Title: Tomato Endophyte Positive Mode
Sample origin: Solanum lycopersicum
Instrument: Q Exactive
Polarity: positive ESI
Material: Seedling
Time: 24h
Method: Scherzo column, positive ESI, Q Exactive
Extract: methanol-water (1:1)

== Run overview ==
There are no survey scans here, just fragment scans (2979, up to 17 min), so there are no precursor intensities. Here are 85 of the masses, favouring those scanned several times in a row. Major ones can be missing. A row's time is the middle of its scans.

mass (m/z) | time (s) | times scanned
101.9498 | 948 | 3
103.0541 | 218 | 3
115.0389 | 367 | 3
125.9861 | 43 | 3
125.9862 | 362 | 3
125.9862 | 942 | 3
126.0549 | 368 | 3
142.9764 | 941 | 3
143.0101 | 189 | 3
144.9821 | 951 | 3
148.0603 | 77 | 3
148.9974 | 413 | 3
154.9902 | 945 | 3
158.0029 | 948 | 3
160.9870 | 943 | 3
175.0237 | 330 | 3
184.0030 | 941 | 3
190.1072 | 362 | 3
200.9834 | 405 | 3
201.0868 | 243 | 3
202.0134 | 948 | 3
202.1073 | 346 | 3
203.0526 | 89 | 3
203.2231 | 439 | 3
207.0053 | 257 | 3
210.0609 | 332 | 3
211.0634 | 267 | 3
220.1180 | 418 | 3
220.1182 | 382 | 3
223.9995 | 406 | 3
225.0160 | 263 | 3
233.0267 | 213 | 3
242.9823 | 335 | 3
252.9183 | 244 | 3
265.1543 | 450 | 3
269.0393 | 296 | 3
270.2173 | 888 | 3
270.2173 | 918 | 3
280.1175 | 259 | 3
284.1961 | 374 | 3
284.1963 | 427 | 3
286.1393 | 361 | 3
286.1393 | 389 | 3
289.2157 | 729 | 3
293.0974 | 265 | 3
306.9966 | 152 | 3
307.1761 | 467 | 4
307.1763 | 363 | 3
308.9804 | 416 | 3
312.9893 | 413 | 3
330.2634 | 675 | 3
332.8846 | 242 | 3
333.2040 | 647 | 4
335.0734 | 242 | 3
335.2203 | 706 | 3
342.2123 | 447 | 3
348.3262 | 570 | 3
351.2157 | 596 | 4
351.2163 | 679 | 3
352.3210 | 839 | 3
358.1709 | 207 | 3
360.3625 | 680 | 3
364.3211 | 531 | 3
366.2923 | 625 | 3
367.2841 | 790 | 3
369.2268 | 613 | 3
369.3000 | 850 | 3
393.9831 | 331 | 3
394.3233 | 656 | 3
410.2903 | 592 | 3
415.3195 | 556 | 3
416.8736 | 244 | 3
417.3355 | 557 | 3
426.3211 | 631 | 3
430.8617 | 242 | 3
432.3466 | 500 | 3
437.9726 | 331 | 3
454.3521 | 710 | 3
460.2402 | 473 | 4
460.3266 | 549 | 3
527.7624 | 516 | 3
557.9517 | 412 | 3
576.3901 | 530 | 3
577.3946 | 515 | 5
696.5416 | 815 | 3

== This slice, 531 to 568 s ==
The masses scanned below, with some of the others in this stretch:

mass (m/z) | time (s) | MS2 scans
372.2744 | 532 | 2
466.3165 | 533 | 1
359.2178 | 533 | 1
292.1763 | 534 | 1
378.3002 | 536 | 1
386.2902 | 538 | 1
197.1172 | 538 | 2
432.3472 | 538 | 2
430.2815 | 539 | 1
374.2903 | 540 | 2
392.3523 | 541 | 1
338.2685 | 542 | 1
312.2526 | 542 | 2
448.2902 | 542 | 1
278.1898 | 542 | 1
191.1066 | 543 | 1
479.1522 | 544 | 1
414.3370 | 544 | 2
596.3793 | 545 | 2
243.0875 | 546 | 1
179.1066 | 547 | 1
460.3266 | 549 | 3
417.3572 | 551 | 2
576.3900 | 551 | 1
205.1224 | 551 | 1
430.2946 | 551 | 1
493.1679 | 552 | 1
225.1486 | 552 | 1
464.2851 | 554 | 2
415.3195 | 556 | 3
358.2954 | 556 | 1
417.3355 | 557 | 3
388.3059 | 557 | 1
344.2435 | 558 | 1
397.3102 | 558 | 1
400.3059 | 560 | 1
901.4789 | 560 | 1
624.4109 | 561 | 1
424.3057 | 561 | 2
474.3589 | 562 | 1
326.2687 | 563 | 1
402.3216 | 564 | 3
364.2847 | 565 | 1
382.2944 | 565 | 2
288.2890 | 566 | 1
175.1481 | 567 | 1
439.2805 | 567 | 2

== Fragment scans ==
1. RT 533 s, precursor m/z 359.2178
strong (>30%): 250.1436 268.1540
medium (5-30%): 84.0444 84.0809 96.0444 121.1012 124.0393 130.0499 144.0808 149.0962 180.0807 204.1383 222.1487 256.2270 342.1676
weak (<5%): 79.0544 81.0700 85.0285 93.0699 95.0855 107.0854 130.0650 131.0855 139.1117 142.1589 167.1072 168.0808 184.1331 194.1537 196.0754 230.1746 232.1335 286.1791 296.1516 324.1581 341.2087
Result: Ion formula probably C20H32NaO4+. This ion alone may not settle the call. Much of the strong signal is not assigned to this ion.

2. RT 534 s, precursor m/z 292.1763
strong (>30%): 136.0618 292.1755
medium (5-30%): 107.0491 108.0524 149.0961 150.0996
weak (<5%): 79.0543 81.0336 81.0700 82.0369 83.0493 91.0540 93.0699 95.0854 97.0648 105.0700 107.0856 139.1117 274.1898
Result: Formula candidates: C14H22N5O2+, score 0.11. Small ions: 136.0618 C5H6N5+.

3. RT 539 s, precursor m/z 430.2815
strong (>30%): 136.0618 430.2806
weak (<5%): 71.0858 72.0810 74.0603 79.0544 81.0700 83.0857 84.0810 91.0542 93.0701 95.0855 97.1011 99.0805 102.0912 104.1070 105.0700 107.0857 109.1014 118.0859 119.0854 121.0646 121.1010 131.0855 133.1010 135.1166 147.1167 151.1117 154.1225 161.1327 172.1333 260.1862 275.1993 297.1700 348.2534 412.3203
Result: Ion formula probably C22H40NO7+. This scan alone may not settle the call.

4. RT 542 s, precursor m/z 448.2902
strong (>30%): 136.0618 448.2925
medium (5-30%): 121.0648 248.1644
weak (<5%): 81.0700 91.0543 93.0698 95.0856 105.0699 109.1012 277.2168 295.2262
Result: Ion formula probably C22H42NO8+. This ion alone may not settle the call.

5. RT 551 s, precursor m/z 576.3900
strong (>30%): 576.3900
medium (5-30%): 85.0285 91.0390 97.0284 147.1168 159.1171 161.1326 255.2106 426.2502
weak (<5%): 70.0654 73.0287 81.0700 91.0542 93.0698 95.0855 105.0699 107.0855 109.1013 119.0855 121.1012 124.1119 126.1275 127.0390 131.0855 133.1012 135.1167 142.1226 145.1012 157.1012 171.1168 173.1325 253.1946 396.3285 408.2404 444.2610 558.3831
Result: Ion C33H54NO7+, likely [M+H]+ of C33H53NO7; structure open. Estimated probability 0.90.
Fragment ions:
- 576.3900 = C33H54NO7+ precursor
- 426.2502 = C22H36NO7+
- 255.2106 = C19H27+
- 253.1946 = C19H25+
- 173.1325 = C13H17+
- 171.1168 = C13H15+
- 161.1326 = C12H17+
- 159.1171 = C12H15+
- 157.1012 = C12H13+
- 147.1168 = C11H15+
- 145.1012 = C11H13+
- 142.1226 = C8H16NO+
- 135.1167 = C10H15+
- 133.1012 = C10H13+
- 131.0855 = C10H11+
- 127.0390 = C6H7O3+
- 126.1275 = C8H16N+
- 124.1119 = C8H14N+
- 121.1012 = C9H13+
- 119.0855 = C9H11+
- 109.1013 = C8H13+
- 107.0855 = C8H11+
- 105.0699 = C8H9+
- 97.0284 = C5H5O2+
- 95.0855 = C7H11+
- 93.0698 = C7H9+
- 91.0542 = C7H7+
- 91.0390 = C3H7O3+
- 85.0285 = C4H5O2+
- 81.0700 = C6H9+
- 73.0287 = C3H5O2+
- 70.0654 = C4H8N+

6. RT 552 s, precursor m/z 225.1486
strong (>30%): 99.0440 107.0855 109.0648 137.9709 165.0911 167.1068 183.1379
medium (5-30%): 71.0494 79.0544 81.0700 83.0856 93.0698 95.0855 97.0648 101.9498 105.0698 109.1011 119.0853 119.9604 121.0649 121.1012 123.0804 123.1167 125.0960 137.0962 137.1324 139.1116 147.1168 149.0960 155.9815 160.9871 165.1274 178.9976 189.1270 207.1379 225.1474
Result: Ion C13H21O3+, likely [M+H]+ of C13H20O3; structure open. Estimated probability 0.82.
Fragment ions:
- 225.1474 = C13H21O3+ precursor
- 207.1379 = C13H19O2+ (H2O lost)
- 189.1270 = C13H17O+ (2 H2O lost)
- 183.1379 = C11H19O2+ (C2H2O lost)
- 167.1068 = C10H15O2+ (C3H6O lost)
- 165.1274 = C11H17O+ (C2H4O2 lost)
- 165.0911 = C10H13O2+ (C3H8O lost)
- 149.0960 = C10H13O+ (C3H8O2 lost)
- 147.1168 = C11H15+ (C2H6O3 lost)
- 139.1116 = C9H15O+ (C4H6O2 lost)
- 137.1324 = C10H17+ (C3H4O3 lost)
- 137.0962 = C9H13O+ (C4H8O2 lost)
- 125.0960 = C8H13O+
- 123.1167 = C9H15+
- 123.0804 = C8H11O+
- 121.1012 = C9H13+
- 121.0649 = C8H9O+
- 119.0853 = C9H11+
- 109.1011 = C8H13+
- 109.0648 = C7H9O+
- 107.0855 = C8H11+
- 105.0698 = C8H9+
- 99.0440 = C5H7O2+
- 97.0648 = C6H9O+
- 95.0855 = C7H11+
- 93.0698 = C7H9+
- 83.0856 = C6H11+
- 81.0700 = C6H9+
- 79.0544 = C6H7+
- 71.0494 = C4H7O+

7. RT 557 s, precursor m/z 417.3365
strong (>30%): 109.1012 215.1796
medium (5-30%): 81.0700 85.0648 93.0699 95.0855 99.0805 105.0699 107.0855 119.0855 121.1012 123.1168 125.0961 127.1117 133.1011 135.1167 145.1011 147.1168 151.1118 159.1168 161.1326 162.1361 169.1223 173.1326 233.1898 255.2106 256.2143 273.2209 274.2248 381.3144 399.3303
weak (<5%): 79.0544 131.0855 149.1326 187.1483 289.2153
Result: Ion C27H45O3+, likely [M+H]+ of C27H44O3; structure open. Estimated probability 0.89.
Fragment ions:
- 381.3144 = C27H41O+ (2 H2O lost)
- 289.2153 = C19H29O2+
- 273.2209 = C19H29O+
- 255.2106 = C19H27+
- 233.1898 = C16H25O+
- 215.1796 = C16H23+
- 187.1483 = C14H19+
- 173.1326 = C13H17+
- 169.1223 = C10H17O2+
- 161.1326 = C12H17+
- 159.1168 = C12H15+
- 151.1118 = C10H15O+
- 149.1326 = C11H17+
- 147.1168 = C11H15+
- 145.1011 = C11H13+
- 135.1167 = C10H15+
- 133.1011 = C10H13+
- 131.0855 = C10H11+
- 127.1117 = C8H15O+
- 125.0961 = C8H13O+
- 123.1168 = C9H15+
- 121.1012 = C9H13+
- 119.0855 = C9H11+
- 109.1012 = C8H13+
- 107.0855 = C8H11+
- 105.0699 = C8H9+
- 99.0805 = C6H11O+
- 95.0855 = C7H11+
- 93.0699 = C7H9+
- 85.0648 = C5H9O+
- 81.0700 = C6H9+
- 79.0544 = C6H7+
Structure candidates for C27H44O3 [M+H]+, most likely first:
- CC1CCC2(OC1)OC1CC3C4CCC5CCC(O)CC5(C)C4CCC3(C)C1C2C (0.09)
- CC1=C(CCC(C)CO)OC2CC3C4CCC5CC(O)CCC5(C)C4CCC3(C)C12 (0.04)
- CC1CCC2(OC1)OC1CC3C4CCC5CCCCC5(C)C4CCC3(C)C1(O)C2C (0.04)
- Spirostan-23-ol, CC1COC2(OC3CC4C5CCC6CCCCC6(C)C5CCC4(C)C3C2C)C(O)C1 (0.04)
- not listed (0.79)

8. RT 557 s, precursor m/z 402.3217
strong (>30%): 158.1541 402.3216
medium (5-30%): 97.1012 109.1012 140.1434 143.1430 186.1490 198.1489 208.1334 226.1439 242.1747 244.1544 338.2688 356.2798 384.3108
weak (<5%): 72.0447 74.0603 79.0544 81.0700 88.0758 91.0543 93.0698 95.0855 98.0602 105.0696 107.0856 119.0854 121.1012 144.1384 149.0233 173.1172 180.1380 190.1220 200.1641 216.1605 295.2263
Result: Ion formula probably C22H44NO5+. Estimated probability 0.50.
Fragment ions:
- 402.3216 = C22H44NO5+ precursor
- 384.3108 = C22H42NO4+ (H2O lost)
- 356.2798 = C20H38NO4+ (C2H6O lost)
- 338.2688 = C20H36NO3+
- 244.1544 = C12H22NO4+
- 242.1747 = C13H24NO3+
- 216.1605 = C11H22NO3+
- 208.1334 = C12H18NO2+
- 198.1489 = C11H20NO2+
- 186.1490 = C10H20NO2+
- 158.1541 = C9H20NO+
- 143.1430 = C9H19O+
- 140.1434 = C9H18N+
- 109.1012 = C8H13+
- 97.1012 = C7H13+
- 81.0700 = C6H9+
- 74.0603 = C3H8NO+
- 72.0447 = C3H6NO+

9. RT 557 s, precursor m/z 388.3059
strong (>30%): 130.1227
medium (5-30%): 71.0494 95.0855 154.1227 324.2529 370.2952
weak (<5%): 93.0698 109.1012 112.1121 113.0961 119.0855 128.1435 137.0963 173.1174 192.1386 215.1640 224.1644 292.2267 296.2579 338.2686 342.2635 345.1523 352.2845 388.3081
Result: Ion C21H42NO5+, likely [M+H]+ of C21H41NO5; structure open. Estimated probability 0.90. Likely class: Fatty Acyls.
Fragment ions:
- 388.3081 = C21H42NO5+ precursor
- 370.2952 = C21H40NO4+ (H2O lost)
- 324.2529 = C19H34NO3+
- 154.1227 = C9H16NO+
- 130.1227 = C7H16NO+
- 113.0961 = C7H13O+
- 95.0855 = C7H11+
- 71.0494 = C4H7O+

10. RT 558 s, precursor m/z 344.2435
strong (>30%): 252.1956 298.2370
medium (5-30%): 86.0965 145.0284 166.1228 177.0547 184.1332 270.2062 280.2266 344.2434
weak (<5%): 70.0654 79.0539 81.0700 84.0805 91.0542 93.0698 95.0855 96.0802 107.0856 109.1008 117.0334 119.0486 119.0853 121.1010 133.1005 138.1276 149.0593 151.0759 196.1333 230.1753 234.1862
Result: Ion C18H34NO5+, likely [M+H]+ of C18H33NO5; structure open. Estimated probability 0.94. Likely class: Carboxylic acids and derivatives.
Fragment ions:
- 344.2434 = C18H34NO5+ precursor
- 298.2370 = C17H32NO3+ (CH2O2 lost)
- 280.2266 = C17H30NO2+ (CH2O2 + H2O lost)
- 270.2062 = C15H28NO3+ (C3H6O2 lost)
- 252.1956 = C15H26NO2+ (C3H8O3 lost)
- 184.1332 = C10H18NO2+
- 177.0547 = C10H9O3+
- 166.1228 = C10H16NO+
- 145.0284 = C9H5O2+
- 86.0965 = C5H12N+

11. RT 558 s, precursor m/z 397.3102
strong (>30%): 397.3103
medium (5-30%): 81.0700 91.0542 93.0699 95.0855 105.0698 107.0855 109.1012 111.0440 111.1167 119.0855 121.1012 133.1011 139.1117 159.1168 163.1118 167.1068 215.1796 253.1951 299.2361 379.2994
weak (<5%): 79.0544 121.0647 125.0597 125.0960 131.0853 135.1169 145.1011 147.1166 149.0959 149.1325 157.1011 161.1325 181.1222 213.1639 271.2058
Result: Composition C27H41O2+; not identified further. Estimated probability 1.00.
Fragment ions:
- 397.3103 = C27H41O2+ precursor
- 379.2994 = C27H39O+ (H2O lost)
- 299.2361 = C21H31O+ (C6H10O lost)
- 271.2058 = C19H27O+
- 253.1951 = C19H25+
- 215.1796 = C16H23+
- 213.1639 = C16H21+
- 181.1222 = C11H17O2+
- 167.1068 = C10H15O2+
- 163.1118 = C11H15O+
- 161.1325 = C12H17+
- 159.1168 = C12H15+
- 157.1011 = C12H13+
- 149.1325 = C11H17+
- 149.0959 = C10H13O+
- 147.1166 = C11H15+
- 145.1011 = C11H13+
- 139.1117 = C9H15O+
- 135.1169 = C10H15+
- 133.1011 = C10H13+
- 131.0853 = C10H11+
- 125.0960 = C8H13O+
- 125.0597 = C7H9O2+
- 121.1012 = C9H13+
- 121.0647 = C8H9O+
- 119.0855 = C9H11+
- 111.1167 = C8H15+
- 111.0440 = C6H7O2+
- 109.1012 = C8H13+
- 107.0855 = C8H11+
- 105.0698 = C8H9+
- 95.0855 = C7H11+
- 93.0699 = C7H9+
- 91.0542 = C7H7+
- 81.0700 = C6H9+
- 79.0544 = C6H7+

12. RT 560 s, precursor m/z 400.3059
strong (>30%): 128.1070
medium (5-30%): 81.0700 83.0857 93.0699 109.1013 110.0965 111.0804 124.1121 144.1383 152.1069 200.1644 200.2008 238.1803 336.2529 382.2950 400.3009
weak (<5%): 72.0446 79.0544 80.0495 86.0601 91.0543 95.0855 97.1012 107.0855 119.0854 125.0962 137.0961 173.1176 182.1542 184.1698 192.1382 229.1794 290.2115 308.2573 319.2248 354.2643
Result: Ion formula probably C22H42NO5+. Estimated probability 0.50.
Fragment ions:
- 382.2950 = C22H40NO4+ (H2O lost)
- 354.2643 = C20H36NO4+ (C2H6O lost)
- 336.2529 = C20H34NO3+
- 238.1803 = C14H24NO2+
- 200.2008 = C12H26NO+
- 200.1644 = C11H22NO2+
- 182.1542 = C11H20NO+
- 152.1069 = C9H14NO+
- 144.1383 = C8H18NO+
- 128.1070 = C7H14NO+
- 124.1121 = C8H14N+
- 111.0804 = C7H11O+
- 110.0965 = C7H12N+
- 109.1013 = C8H13+
- 95.0855 = C7H11+
- 93.0699 = C7H9+
- 91.0543 = C7H7+
- 83.0857 = C6H11+
- 81.0700 = C6H9+

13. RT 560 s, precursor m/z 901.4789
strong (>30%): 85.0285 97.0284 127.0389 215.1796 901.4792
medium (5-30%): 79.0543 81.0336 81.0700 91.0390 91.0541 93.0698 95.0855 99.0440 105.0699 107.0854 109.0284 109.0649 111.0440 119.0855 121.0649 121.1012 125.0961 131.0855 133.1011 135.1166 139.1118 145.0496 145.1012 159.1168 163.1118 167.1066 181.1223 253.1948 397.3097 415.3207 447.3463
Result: Composition C45H73O18+; not identified further. Estimated probability 0.92. Likely class: Steroids and steroid derivatives.
Fragment ions:
- 901.4792 = C45H73O18+ precursor
- 447.3463 = C28H47O4+
- 415.3207 = C27H43O3+
- 397.3097 = C27H41O2+
- 253.1948 = C19H25+
- 215.1796 = C16H23+
- 181.1223 = C11H17O2+
- 167.1066 = C10H15O2+
- 163.1118 = C11H15O+
- 159.1168 = C12H15+
- 145.1012 = C11H13+
- 145.0496 = C6H9O4+
- 139.1118 = C9H15O+
- 135.1166 = C10H15+
- 133.1011 = C10H13+
- 131.0855 = C10H11+
- 127.0389 = C6H7O3+
- 125.0961 = C8H13O+
- 121.1012 = C9H13+
- 121.0649 = C8H9O+
- 119.0855 = C9H11+
- 111.0440 = C6H7O2+
- 109.0649 = C7H9O+
- 109.0284 = C6H5O2+
- 107.0854 = C8H11+
- 105.0699 = C8H9+
- 99.0440 = C5H7O2+
- 97.0284 = C5H5O2+
- 95.0855 = C7H11+
- 93.0698 = C7H9+
- 91.0541 = C7H7+
- 91.0390 = C3H7O3+
- 85.0285 = C4H5O2+
- 81.0700 = C6H9+
- 81.0336 = C5H5O+
- 79.0543 = C6H7+

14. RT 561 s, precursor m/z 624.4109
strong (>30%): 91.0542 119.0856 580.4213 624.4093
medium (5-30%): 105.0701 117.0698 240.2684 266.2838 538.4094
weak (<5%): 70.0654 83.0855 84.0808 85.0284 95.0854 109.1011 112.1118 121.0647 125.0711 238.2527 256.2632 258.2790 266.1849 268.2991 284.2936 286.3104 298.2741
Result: Formula candidates: C34H58NO9+, score 0.74. If C34H58NO9+: peaks explained: 580.4213 C33H58NO7+, 538.4094 C31H56NO6+, 268.2991 C18H38N+, 266.2838 C18H36N+, 258.2790 C16H36NO+, 240.2684 C16H34N+, 238.2527 C16H32N+, 119.0856 C9H11+, 117.0698 C9H9+, 105.0701 C8H9+, 91.0542 C7H7+. Mass differences fit CO2 to 580.4213.

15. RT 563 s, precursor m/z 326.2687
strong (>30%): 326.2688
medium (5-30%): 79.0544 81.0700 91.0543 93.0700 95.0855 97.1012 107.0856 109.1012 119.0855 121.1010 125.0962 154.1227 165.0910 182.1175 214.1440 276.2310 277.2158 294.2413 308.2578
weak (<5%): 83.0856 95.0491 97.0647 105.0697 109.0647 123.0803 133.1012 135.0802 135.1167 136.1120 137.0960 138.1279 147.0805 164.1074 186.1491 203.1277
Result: Composition C19H36NO3+; not identified further. Estimated probability 0.99.
Fragment ions:
- 326.2688 = C19H36NO3+ precursor
- 308.2578 = C19H34NO2+ (H2O lost)
- 294.2413 = C18H32NO2+ (CH4O lost)
- 277.2158 = C18H29O2+
- 276.2310 = C18H30NO+
- 214.1440 = C11H20NO3+
- 186.1491 = C10H20NO2+
- 182.1175 = C10H16NO2+
- 165.0910 = C10H13O2+
- 164.1074 = C10H14NO+
- 154.1227 = C9H16NO+
- 147.0805 = C10H11O+
- 138.1279 = C9H16N+
- 137.0960 = C9H13O+
- 136.1120 = C9H14N+
- 135.1167 = C10H15+
- 135.0802 = C9H11O+
- 133.1012 = C10H13+
- 125.0962 = C8H13O+
- 123.0803 = C8H11O+
- 121.1010 = C9H13+
- 119.0855 = C9H11+
- 109.1012 = C8H13+
- 109.0647 = C7H9O+
- 107.0856 = C8H11+
- 105.0697 = C8H9+
- 97.1012 = C7H13+
- 97.0647 = C6H9O+
- 95.0855 = C7H11+
- 95.0491 = C6H7O+
- 93.0700 = C7H9+
- 91.0543 = C7H7+
- 83.0856 = C6H11+
- 81.0700 = C6H9+
- 79.0544 = C6H7+

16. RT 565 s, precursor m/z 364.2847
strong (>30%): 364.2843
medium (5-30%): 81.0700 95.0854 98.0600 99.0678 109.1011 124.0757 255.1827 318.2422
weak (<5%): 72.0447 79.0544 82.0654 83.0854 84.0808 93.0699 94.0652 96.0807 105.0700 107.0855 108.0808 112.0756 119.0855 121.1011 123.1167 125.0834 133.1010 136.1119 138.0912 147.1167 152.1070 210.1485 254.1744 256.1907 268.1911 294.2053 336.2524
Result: Composition C22H38NO3+; not identified further. Estimated probability 0.99.
Fragment ions:
- 364.2843 = C22H38NO3+ precursor
- 336.2524 = C20H34NO3+ (C2H4 lost)
- 318.2422 = C20H32NO2+ (C2H6O lost)
- 294.2053 = C17H28NO3+ (C5H10 lost)
- 268.1911 = C15H26NO3+ (C7H12 lost)
- 256.1907 = C14H26NO3+
- 254.1744 = C14H24NO3+
- 210.1485 = C12H20NO2+
- 138.0912 = C8H12NO+
- 136.1119 = C9H14N+
- 133.1010 = C10H13+
- 124.0757 = C7H10NO+
- 123.1167 = C9H15+
- 121.1011 = C9H13+
- 119.0855 = C9H11+
- 112.0756 = C6H10NO+
- 109.1011 = C8H13+
- 107.0855 = C8H11+
- 105.0700 = C8H9+
- 98.0600 = C5H8NO+
- 96.0807 = C6H10N+
- 95.0854 = C7H11+
- 94.0652 = C6H8N+
- 93.0699 = C7H9+
- 84.0808 = C5H10N+
- 83.0854 = C6H11+
- 82.0654 = C5H8N+
- 81.0700 = C6H9+
- 79.0544 = C6H7+
- 72.0447 = C3H6NO+

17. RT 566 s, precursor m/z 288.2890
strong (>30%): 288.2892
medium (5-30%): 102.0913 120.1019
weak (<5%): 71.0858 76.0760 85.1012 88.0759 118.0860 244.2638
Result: Ion C17H38NO2+, likely [M]+ of C17H38NO2; structure open. Estimated probability 0.94. Likely class: Organonitrogen compounds.
Fragment ions:
- 288.2892 = C17H38NO2+ precursor
- 244.2638 = C15H34NO+ (C2H4O lost)
- 120.1019 = C5H14NO2+
- 118.0860 = C5H12NO2+
- 102.0913 = C5H12NO+
- 88.0759 = C4H10NO+
- 85.1012 = C6H13+
- 76.0760 = C3H10NO+
- 71.0858 = C5H11+
Structure candidates for C17H38NO2 [M]+, most likely first:
- dodecyl-bis(2-hydroxyethyl)-methylazanium, CCCCCCCCCCCC[N+](C)(CCO)CCO (0.24)
- 2,3-dihydroxypropyl-dodecyl-dimethylazanium, CCCCCCCCCCCC[N+](C)(C)CC(O)CO (0.16)
- not listed (0.60)

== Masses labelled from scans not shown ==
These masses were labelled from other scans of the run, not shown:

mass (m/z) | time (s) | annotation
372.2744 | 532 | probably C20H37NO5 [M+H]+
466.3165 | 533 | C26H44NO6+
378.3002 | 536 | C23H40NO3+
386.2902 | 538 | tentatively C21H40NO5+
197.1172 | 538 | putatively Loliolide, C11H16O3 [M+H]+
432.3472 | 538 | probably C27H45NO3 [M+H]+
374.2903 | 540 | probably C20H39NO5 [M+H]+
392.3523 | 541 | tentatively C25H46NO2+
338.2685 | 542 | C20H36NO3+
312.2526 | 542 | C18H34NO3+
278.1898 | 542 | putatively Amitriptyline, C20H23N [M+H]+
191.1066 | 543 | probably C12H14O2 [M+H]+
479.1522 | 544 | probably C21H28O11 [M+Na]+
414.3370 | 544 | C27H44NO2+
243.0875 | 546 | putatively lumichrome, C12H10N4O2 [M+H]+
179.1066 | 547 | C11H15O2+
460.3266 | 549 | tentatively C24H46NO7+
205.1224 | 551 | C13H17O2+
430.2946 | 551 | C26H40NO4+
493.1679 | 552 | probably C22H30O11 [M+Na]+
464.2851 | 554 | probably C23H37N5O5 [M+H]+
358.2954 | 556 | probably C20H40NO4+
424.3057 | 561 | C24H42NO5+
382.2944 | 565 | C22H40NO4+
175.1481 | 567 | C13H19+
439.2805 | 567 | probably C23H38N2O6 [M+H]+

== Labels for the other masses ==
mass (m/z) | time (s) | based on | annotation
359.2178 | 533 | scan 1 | tentatively C20H32NaO4+ (the spectrum may be mixed)
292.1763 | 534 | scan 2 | unlabelled
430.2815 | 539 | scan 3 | tentatively C22H40NO7+
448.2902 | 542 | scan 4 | tentatively C22H42NO8+
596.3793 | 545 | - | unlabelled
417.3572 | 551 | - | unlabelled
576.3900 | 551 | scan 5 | probably C33H53NO7 [M+H]+
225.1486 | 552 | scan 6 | probably C13H20O3 [M+H]+
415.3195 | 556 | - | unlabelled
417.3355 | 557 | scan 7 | probably C27H44O3 [M+H]+
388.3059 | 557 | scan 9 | probably C21H41NO5 [M+H]+
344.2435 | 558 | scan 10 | probably C18H33NO5 [M+H]+
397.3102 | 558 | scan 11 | C27H41O2+
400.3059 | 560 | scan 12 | tentatively C22H42NO5+
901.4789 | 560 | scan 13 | C45H73O18+
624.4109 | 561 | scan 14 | unlabelled
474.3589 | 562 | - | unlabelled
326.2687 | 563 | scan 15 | C19H36NO3+
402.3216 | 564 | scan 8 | tentatively C22H44NO5+
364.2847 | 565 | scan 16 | C22H38NO3+
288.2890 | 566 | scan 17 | probably C17H38NO2 [M]+